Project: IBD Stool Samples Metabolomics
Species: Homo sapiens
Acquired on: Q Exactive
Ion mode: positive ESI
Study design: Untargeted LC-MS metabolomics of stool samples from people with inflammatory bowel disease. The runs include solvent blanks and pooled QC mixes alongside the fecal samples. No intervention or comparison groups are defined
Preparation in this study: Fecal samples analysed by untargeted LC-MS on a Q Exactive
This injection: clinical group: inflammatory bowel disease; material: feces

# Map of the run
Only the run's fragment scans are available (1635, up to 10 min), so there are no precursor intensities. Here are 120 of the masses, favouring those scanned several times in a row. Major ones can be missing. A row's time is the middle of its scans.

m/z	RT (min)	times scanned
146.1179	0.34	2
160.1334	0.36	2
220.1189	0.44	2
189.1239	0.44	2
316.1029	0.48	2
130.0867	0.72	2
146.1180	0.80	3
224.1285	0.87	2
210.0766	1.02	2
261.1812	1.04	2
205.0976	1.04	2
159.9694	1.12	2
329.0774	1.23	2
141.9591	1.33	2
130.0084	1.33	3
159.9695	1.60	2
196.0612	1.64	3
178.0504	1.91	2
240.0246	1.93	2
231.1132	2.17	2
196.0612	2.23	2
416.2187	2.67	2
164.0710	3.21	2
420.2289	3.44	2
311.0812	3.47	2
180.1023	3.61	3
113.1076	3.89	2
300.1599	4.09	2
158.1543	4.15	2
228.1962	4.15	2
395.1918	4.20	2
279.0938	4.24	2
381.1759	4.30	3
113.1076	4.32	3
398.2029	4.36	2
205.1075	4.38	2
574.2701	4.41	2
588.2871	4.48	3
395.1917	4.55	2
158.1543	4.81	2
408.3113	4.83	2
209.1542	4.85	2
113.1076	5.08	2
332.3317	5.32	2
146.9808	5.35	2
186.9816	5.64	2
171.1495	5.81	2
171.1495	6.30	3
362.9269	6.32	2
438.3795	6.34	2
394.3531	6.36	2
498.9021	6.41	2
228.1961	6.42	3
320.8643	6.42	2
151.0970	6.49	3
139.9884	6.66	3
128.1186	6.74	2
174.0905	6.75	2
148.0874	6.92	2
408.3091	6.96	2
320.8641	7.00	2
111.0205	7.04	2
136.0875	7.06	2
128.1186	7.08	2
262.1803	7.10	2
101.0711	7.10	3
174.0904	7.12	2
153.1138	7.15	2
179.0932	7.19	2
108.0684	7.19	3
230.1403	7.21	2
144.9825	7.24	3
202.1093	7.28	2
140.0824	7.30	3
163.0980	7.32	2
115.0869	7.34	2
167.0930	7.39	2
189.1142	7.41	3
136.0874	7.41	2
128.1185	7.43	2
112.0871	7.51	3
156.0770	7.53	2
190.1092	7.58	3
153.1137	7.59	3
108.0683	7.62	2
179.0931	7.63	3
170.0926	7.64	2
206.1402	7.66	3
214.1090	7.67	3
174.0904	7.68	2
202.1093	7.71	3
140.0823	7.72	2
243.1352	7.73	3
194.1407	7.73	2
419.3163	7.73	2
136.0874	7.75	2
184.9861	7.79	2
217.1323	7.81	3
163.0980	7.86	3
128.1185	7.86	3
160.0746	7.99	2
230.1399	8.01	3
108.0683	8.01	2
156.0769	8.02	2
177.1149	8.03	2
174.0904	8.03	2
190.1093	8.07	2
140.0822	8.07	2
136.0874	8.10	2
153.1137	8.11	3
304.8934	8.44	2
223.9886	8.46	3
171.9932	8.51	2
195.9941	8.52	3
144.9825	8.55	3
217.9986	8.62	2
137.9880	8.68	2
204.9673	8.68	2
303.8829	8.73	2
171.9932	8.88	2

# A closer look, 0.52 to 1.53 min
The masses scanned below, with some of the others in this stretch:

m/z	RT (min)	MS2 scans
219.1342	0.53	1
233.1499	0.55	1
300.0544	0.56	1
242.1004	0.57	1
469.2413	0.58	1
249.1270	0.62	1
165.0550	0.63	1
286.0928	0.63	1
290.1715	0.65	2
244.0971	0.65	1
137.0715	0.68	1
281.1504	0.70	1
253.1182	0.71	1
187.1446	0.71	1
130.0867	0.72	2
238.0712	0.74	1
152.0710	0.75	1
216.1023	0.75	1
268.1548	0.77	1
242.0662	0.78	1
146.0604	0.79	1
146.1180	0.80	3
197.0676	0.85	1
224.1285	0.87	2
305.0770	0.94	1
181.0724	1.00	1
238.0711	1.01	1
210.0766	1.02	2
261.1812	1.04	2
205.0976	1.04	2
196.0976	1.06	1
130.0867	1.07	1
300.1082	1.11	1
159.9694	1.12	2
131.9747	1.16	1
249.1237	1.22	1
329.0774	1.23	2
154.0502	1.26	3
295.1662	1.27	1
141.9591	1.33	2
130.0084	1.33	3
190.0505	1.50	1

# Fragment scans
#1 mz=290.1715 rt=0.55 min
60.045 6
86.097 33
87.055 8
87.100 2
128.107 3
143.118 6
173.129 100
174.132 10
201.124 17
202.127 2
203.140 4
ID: Likely formula C12H23N3O5 ([M+H]+, ion C12H24N3O5+). (p = 0.96). Class: Carboxylic acids and derivatives.
Candidates for C12H23N3O5 [M+H]+, with the chance of each: Leu-Ser-Ala, CC(C)CC(N)C(=O)NC(CO)C(=O)NC(C)C(=O)O, p=0.08; Ser-Leu-Ala, CC(C)CC(NC(=O)C(N)CO)C(=O)NC(C)C(=O)O, p=0.07; Gly-Leu-Thr, CC(C)CC(NC(=O)CN)C(=O)NC(C(=O)O)C(C)O, p=0.06; not listed, p=0.79
Peak assignments: 60.045 C2H6NO+; 86.097 C5H12N+; 87.055 C3H7N2O+; 143.118 C7H15N2O+ (loss of C5H9NO4); 173.129 C8H17N2O2+ (loss of C4H7NO3); 201.124 C9H17N2O3+ (loss of C3H7NO2)

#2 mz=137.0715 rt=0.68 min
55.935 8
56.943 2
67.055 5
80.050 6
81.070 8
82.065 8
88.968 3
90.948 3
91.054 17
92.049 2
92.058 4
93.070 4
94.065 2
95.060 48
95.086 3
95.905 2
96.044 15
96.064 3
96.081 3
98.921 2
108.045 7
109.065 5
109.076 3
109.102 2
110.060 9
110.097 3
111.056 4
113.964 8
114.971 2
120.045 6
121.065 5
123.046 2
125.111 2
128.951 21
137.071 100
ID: The ion is C7H9N2O+. (p = 0.91).
Peak assignments: 67.055 C5H7+ (loss of C2H2N2O); 80.050 C5H6N+ (loss of C2H3NO); 81.070 C6H9+ (loss of CN2O); 82.065 C5H8N+ (loss of C2HNO); 92.049 C6H6N+ (loss of CH3NO); 94.065 C6H8N+ (loss of HNCO); 95.060 C5H7N2+ (loss of C2H2O); 96.044 C5H6NO+ (loss of C2H3N); 108.045 C6H6NO+ (loss of CH3N); 109.076 C6H9N2+ (loss of CO); 110.060 C6H8NO+ (loss of HCN); 111.056 C5H7N2O+ (loss of C2H2); 120.045 C7H6NO+ (loss of NH3); 137.071 C7H9N2O+ (precursor)

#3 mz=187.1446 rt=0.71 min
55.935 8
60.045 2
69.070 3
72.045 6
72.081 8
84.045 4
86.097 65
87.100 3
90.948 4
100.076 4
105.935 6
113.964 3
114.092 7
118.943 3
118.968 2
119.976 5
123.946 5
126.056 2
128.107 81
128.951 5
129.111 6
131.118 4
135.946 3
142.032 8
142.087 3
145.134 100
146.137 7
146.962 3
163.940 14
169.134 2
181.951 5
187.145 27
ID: [M+H]+ of N-(5-acetamidopentyl)acetamide (C9H18N2O2); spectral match. CC(=O)NCCCCCNC(C)=O. (Carboxylic acids and derivatives).
Peak assignments: 60.045 C2H6NO+ (loss of C7H13NO); 69.070 C5H9+ (loss of C4H10N2O2); 72.045 C3H6NO+ (loss of C6H13NO); 86.097 C5H12N+ (loss of C4H7NO2); 114.092 C6H12NO+ (piece *CCCCNC(C)=O); 128.107 C7H14NO+ (piece *CCCCCNC(C)=O); 131.118 C6H15N2O+ (loss of C3H4O); 145.134 C7H17N2O+ (loss of C2H2O); 169.134 C9H17N2O+ (loss of H2O); 187.145 C9H19N2O2+ (precursor)

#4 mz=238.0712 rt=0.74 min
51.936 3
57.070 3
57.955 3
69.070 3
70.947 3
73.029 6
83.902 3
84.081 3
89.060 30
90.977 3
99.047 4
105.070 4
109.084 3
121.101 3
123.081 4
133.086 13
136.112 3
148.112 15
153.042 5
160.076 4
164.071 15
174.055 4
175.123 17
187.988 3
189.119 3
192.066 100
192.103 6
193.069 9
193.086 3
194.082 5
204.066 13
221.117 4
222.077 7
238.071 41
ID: Likely formula C11H11NO5 ([M+H]+, ion C11H12NO5+). (p = 0.87).
Peak assignments: 73.029 C3H5O2+ (loss of C8H7NO3); 160.076 C10H10NO+ (loss of CH2O4); 164.071 C9H10NO2+ (loss of C2H2O3); 192.066 C10H10NO3+ (loss of CH2O2); 194.082 C10H12NO3+ (loss of CO2); 238.071 C11H12NO5+ (precursor)

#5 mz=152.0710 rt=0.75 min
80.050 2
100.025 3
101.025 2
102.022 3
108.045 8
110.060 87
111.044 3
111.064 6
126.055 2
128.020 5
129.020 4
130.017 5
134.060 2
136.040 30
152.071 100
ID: Likely formula C8H9NO2 ([M+H]+, ion C8H10NO2+). (p = 0.84).
Candidates for C8H9NO2 [M+H]+, with the chance of each: Acetaminophen, CC(=O)Nc1ccc(O)cc1, p=0.23; 1-(5-amino-2-hydroxyphenyl)ethanone, CC(=O)c1cc(N)ccc1O, p=0.04; not listed, p=0.73
Peak assignments: 108.045 C6H6NO+ (loss of C2H4O); 110.060 C6H8NO+ (loss of C2H2O); 136.040 C7H6NO2+ (loss of CH4); 152.071 C8H10NO2+ (precursor)

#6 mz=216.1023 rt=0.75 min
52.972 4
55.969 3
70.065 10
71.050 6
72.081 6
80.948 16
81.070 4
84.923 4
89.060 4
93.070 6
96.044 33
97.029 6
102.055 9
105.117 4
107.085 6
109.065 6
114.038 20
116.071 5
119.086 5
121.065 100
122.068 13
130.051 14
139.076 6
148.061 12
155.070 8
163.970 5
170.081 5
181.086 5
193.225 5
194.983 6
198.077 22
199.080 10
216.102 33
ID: The ion is C13H14NO2+. (p = 0.98).
Peak assignments: 70.065 C4H8N+ (loss of C9H6O2); 71.050 C4H7O+ (loss of C9H7NO); 93.070 C7H9+ (loss of C6H5NO2); 96.044 C5H6NO+ (loss of C8H8O); 97.029 C5H5O2+ (loss of C8H9N); 102.055 C4H8NO2+ (loss of C9H6); 107.085 C8H11+ (loss of C5H3NO2); 109.065 C7H9O+ (loss of C6H5NO); 116.071 C5H10NO2+ (loss of C8H4); 119.086 C9H11+ (loss of C4H3NO2); 121.065 C8H9O+ (loss of C5H5NO); 139.076 C8H11O2+ (loss of C5H3N); 216.102 C13H14NO2+ (precursor)

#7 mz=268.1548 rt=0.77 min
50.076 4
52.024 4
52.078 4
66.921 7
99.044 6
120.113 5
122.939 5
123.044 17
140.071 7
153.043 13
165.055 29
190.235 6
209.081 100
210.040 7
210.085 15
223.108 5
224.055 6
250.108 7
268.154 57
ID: Tentative composition C14H22NO4+. Another ion of the same compound would help confirm this. (p = 0.57).
Peak assignments: 99.044 C5H7O2+ (loss of C9H15NO2); 123.044 C7H7O2+ (loss of C7H15NO2); 140.071 C7H10NO2+ (loss of C7H12O2); 153.043 C7H7NO3+•; 165.055 C9H9O3+ (loss of C5H13NO); 209.081 C11H13O4+ (loss of C3H9N); 268.154 C14H22NO4+ (precursor)

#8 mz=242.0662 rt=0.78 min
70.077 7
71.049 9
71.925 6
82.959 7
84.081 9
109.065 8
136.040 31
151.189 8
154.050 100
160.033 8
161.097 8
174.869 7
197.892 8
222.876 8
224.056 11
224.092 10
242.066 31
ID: The ion is C10H12NO6+. (p = 0.97).
Peak assignments: 71.049 C4H7O+ (loss of C6H5NO5); 109.065 C7H9O+ (loss of C3H3NO5); 136.040 C7H6NO2+ (loss of C3H6O4); 154.050 C7H8NO3+ (loss of C3H4O3); 224.056 C10H10NO5+ (loss of H2O); 242.066 C10H12NO6+ (precursor)

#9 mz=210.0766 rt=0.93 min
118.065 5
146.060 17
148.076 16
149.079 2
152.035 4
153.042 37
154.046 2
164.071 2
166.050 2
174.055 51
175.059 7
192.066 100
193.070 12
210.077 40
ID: Likely formula C10H11NO4 ([M+H]+, ion C10H12NO4+). (p = 0.94).
Candidates for C10H11NO4 [M+H]+, with the chance of each: CC(=O)CNc1cc(C(=O)O)ccc1O, p=0.24; not listed, p=0.76
Peak assignments: 118.065 C8H8N+ (loss of C2H4O4); 146.060 C9H8NO+ (loss of CH2O2 + H2O); 148.076 C9H10NO+ (loss of CH2O3); 153.042 C7H7NO3+•; 174.055 C10H8NO2+ (loss of 2 H2O); 192.066 C10H10NO3+ (loss of H2O); 210.077 C10H12NO4+ (precursor)

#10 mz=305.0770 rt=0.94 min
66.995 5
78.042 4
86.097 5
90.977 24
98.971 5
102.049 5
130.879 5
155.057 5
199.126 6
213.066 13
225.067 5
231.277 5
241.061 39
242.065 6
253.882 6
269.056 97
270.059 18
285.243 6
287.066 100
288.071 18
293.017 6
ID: Likely formula C14H12N2O6 ([M+H]+, ion C14H13N2O6+). (p = 0.97).
Candidates for C14H12N2O6 [M+H]+, with the chance of each: O=C(O)C1Cc2cc3c(cc2NC1=O)NC(=O)C(C(=O)O)C3, p=0.10; not listed, p=0.90
Peak assignments: 213.066 C12H9N2O2+ (loss of C2H4O4); 225.067 C13H9N2O2+ (loss of CH4O4); 241.061 C13H9N2O3+ (loss of CH2O2 + H2O); 269.056 C14H9N2O4+ (loss of 2 H2O); 287.066 C14H11N2O5+ (loss of H2O)

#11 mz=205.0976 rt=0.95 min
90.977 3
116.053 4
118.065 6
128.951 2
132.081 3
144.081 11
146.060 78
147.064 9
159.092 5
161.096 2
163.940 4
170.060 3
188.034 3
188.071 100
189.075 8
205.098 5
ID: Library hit: Tryptophan; C11H12N2O2; [M+H]+; NC(Cc1c[nH]c2ccccc12)C(=O)O. The spectrum does not separate it from O=C(O)CNCc1c[nH]c2ccccc12. (Organoheterocyclic compounds / Indoles and derivatives).
Peak assignments: 118.065 C8H8N+ (loss of C3H5NO2); 132.081 C9H10N+ (loss of C2H3NO2); 144.081 C10H10N+ (loss of CH3NO2); 146.060 C9H8NO+ (loss of C2H5NO); 159.092 C10H11N2+ (loss of CH2O2); 170.060 C11H8NO+ (loss of H2O + NH3); 188.071 C11H10NO2+ (loss of NH3); 205.098 C11H13N2O2+ (precursor)

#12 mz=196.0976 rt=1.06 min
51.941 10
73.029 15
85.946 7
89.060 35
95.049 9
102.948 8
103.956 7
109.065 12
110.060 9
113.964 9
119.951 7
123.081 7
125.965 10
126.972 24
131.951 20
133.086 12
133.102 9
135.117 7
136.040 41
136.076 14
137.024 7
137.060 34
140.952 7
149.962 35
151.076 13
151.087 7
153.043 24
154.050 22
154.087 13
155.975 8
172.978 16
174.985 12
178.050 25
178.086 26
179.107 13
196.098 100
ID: Likely formula C10H13NO3 ([M+H]+, ion C10H14NO3+). (p = 0.91). Class: Benzene and substituted derivatives.
Candidates for C10H13NO3 [M+H]+, with the chance of each: 4-hydroxy-3-(propan-2-ylamino)benzoic acid, CC(C)Nc1cc(C(=O)O)ccc1O, p=0.11; 4-hydroxy-3-(propylamino)benzoic acid, CCCNc1cc(C(=O)O)ccc1O, p=0.05; not listed, p=0.84
Peak assignments: 73.029 C3H5O2+ (loss of C7H9NO); 89.060 C4H9O2+ (loss of C6H5NO); 95.049 C6H7O+ (loss of C4H7NO2); 109.065 C7H9O+ (loss of C3H5NO2); 110.060 C6H8NO+ (loss of C4H6O2); 123.081 C8H11O+ (loss of C2H3NO2); 136.040 C7H6NO2+ (loss of C3H8O); 136.076 C8H10NO+ (loss of C2H4O2); 137.024 C7H5O3+ (loss of C3H9N); 137.060 C8H9O2+ (loss of C2H5NO); 151.076 C9H11O2+ (loss of CH3NO); 153.043 C7H7NO3+•; 154.050 C7H8NO3+ (loss of C3H6); 154.087 C8H12NO2+ (loss of C2H2O); 178.086 C10H12NO2+ (loss of H2O); 196.098 C10H14NO3+ (precursor)

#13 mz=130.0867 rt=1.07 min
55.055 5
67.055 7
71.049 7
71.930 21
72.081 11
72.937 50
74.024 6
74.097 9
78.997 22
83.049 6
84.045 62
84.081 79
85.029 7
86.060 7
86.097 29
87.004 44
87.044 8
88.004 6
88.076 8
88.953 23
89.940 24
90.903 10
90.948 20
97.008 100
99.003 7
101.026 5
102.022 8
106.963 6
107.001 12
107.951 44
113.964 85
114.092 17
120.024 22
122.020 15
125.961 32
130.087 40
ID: Likely formula C6H11NO2 ([M+H]+, ion C6H12NO2+). Much of the strong signal is not assigned to this ion.

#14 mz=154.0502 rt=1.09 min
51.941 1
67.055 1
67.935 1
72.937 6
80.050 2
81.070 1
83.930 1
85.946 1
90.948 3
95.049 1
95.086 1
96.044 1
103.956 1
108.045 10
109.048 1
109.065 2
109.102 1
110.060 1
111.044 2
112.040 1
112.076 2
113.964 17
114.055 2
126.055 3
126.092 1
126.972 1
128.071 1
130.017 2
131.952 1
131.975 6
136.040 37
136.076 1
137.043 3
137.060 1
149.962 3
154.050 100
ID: Likely formula C7H7NO3 ([M+H]+, ion C7H8NO3+). (p = 0.96). Class: Benzene and substituted derivatives.
Candidates for C7H7NO3 [M+H]+, with the chance of each: 5-Aminosalicylic acid, Nc1ccc(O)c(C(=O)O)c1, p=0.16; Iso-maleimycin, O=C1NC(=O)C2=C1CC(O)C2, p=0.06; 2-Amino-5-hydroxybenzoic acid, Nc1ccc(O)cc1C(=O)O, p=0.06; 3-Hydroxyanthranilic acid, Nc1c(O)cccc1C(=O)O, p=0.06; not listed, p=0.66
Peak assignments: 80.050 C5H6N+ (loss of C2H2O3); 108.045 C6H6NO+ (loss of CH2O2); 111.044 C6H7O2+ (loss of HNCO); 126.055 C6H8NO2+ (loss of CO); 136.040 C7H6NO2+ (loss of H2O); 154.050 C7H8NO3+ (precursor)

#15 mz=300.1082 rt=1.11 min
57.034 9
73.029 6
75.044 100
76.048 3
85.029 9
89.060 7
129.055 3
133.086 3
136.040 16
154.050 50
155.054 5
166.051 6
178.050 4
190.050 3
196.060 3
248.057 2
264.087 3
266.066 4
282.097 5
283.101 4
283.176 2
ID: Likely formula C13H17NO7 ([M+H]+, ion C13H18NO7+). (p = 0.98).
Peak assignments: 57.034 C3H5O+; 73.029 C3H5O2+; 75.044 C3H7O2+; 85.029 C4H5O2+; 89.060 C4H9O2+; 136.040 C7H6NO2+ (loss of C6H12O5); 154.050 C7H8NO3+ (loss of C6H10O4); 166.051 C8H8NO3+ (loss of C5H10O4); 178.050 C9H8NO3+ (loss of C4H10O4); 266.066 C12H12NO6+; 282.097 C13H16NO6+ (loss of H2O)

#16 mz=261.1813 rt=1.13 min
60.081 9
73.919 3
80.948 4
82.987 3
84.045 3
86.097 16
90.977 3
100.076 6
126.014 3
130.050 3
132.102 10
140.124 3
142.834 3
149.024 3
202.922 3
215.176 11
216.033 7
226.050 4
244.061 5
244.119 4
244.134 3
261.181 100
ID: The ion is C12H25N2O4+. (p = 0.95). Class: Carboxylic acids and derivatives.
Peak assignments: 60.081 C3H10N+; 84.045 C4H6NO+ (loss of C8H19NO3); 86.097 C5H12N+ (loss of C7H13NO4); 100.076 C5H10NO+ (loss of C7H15NO3); 130.050 C5H8NO3+ (loss of C7H17NO); 132.102 C6H14NO2+ (loss of C6H11NO2); 215.176 C11H23N2O2+ (loss of CH2O2); 261.181 C12H25N2O4+ (precursor)

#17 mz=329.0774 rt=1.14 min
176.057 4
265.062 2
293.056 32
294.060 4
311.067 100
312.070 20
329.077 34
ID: Likely formula C16H12N2O6 ([M+H]+, ion C16H13N2O6+). (p = 0.94).
Candidates for C16H12N2O6 [M+H]+, with the chance of each: Actinocin, Cc1c2oc3c(C)ccc(C(=O)O)c3nc-2c(C(=O)O)c(N)c1=O, p=0.16; O=C(O)c1cccc(N=CC=Nc2cccc(C(=O)O)c2O)c1O, p=0.10; O=C(O)c1cc(N=CC=Nc2ccc(O)c(C(=O)O)c2)ccc1O, p=0.05; O=C(O)c1ccc(N=CC=Nc2ccc(C(=O)O)c(O)c2)cc1O, p=0.04; not listed, p=0.65
Peak assignments: 293.056 C16H9N2O4+ (loss of 2 H2O); 311.067 C16H11N2O5+ (loss of H2O); 329.077 C16H13N2O6+ (precursor)

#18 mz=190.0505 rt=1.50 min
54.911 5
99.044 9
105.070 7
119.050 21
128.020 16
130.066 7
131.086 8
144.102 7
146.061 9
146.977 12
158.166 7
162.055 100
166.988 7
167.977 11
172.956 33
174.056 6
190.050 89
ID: Likely formula C10H7NO3 ([M+H]+, ion C10H8NO3+). (p = 0.95).
Candidates for C10H7NO3 [M+H]+, with the chance of each: Kynurenic acid, O=C(O)c1cc(=O)c2ccccc2[nH]1, p=0.23; 6-hydroxyquinoline-3-carboxylic acid, O=C(O)c1cnc2ccc(O)cc2c1, p=0.07; not listed, p=0.70
Peak assignments: 119.050 C8H7O+ (loss of C2HNO2); 146.061 C9H8NO+ (loss of CO2); 162.055 C9H8NO2+ (loss of CO); 190.050 C10H8NO3+ (precursor)

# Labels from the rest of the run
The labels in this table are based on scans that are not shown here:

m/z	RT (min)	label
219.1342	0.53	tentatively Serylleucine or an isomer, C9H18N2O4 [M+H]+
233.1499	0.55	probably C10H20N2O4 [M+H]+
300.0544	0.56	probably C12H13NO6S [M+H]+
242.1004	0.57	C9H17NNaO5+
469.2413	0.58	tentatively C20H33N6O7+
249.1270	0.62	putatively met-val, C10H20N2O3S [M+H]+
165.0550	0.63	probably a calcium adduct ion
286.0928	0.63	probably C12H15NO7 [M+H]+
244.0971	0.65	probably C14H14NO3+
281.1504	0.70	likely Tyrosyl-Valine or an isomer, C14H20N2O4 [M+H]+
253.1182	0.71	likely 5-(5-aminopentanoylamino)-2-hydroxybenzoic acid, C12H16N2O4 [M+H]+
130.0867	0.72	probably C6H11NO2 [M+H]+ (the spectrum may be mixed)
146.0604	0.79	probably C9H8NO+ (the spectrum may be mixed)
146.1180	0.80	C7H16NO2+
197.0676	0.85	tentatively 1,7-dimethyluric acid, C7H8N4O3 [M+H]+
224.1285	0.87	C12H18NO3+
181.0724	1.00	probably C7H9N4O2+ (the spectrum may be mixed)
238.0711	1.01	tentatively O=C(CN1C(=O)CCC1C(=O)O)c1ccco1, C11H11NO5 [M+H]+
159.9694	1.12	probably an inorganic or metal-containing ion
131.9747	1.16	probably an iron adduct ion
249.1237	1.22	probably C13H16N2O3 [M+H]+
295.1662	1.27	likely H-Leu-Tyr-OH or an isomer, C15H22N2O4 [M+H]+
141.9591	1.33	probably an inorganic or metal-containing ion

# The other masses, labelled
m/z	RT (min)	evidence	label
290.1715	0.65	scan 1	probably C12H23N3O5 [M+H]+
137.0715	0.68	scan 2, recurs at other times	C7H9N2O+ (perhaps background, or a peak's tail)
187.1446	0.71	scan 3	putatively N-(5-acetamidopentyl)acetamide, C9H18N2O2 [M+H]+
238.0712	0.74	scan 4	probably C11H11NO5 [M+H]+
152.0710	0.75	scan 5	probably C8H9NO2 [M+H]+
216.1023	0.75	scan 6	C13H14NO2+
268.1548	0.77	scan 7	tentatively C14H22NO4+
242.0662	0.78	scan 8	C10H12NO6+
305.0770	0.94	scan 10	probably C14H12N2O6 [M+H]+
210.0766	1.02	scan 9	probably C10H11NO4 [M+H]+
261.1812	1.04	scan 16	C12H25N2O4+
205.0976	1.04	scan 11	putatively Tryptophan or an isomer, C11H12N2O2 [M+H]+
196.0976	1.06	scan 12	probably C10H13NO3 [M+H]+
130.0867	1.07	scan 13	probably C6H11NO2 [M+H]+ (the spectrum may be mixed)
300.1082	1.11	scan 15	probably C13H17NO7 [M+H]+
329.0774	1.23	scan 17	probably C16H12N2O6 [M+H]+
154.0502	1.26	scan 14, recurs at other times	probably C7H7NO3 [M+H]+ (perhaps background, or a peak's tail)
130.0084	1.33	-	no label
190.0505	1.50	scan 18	probably C10H7NO3 [M+H]+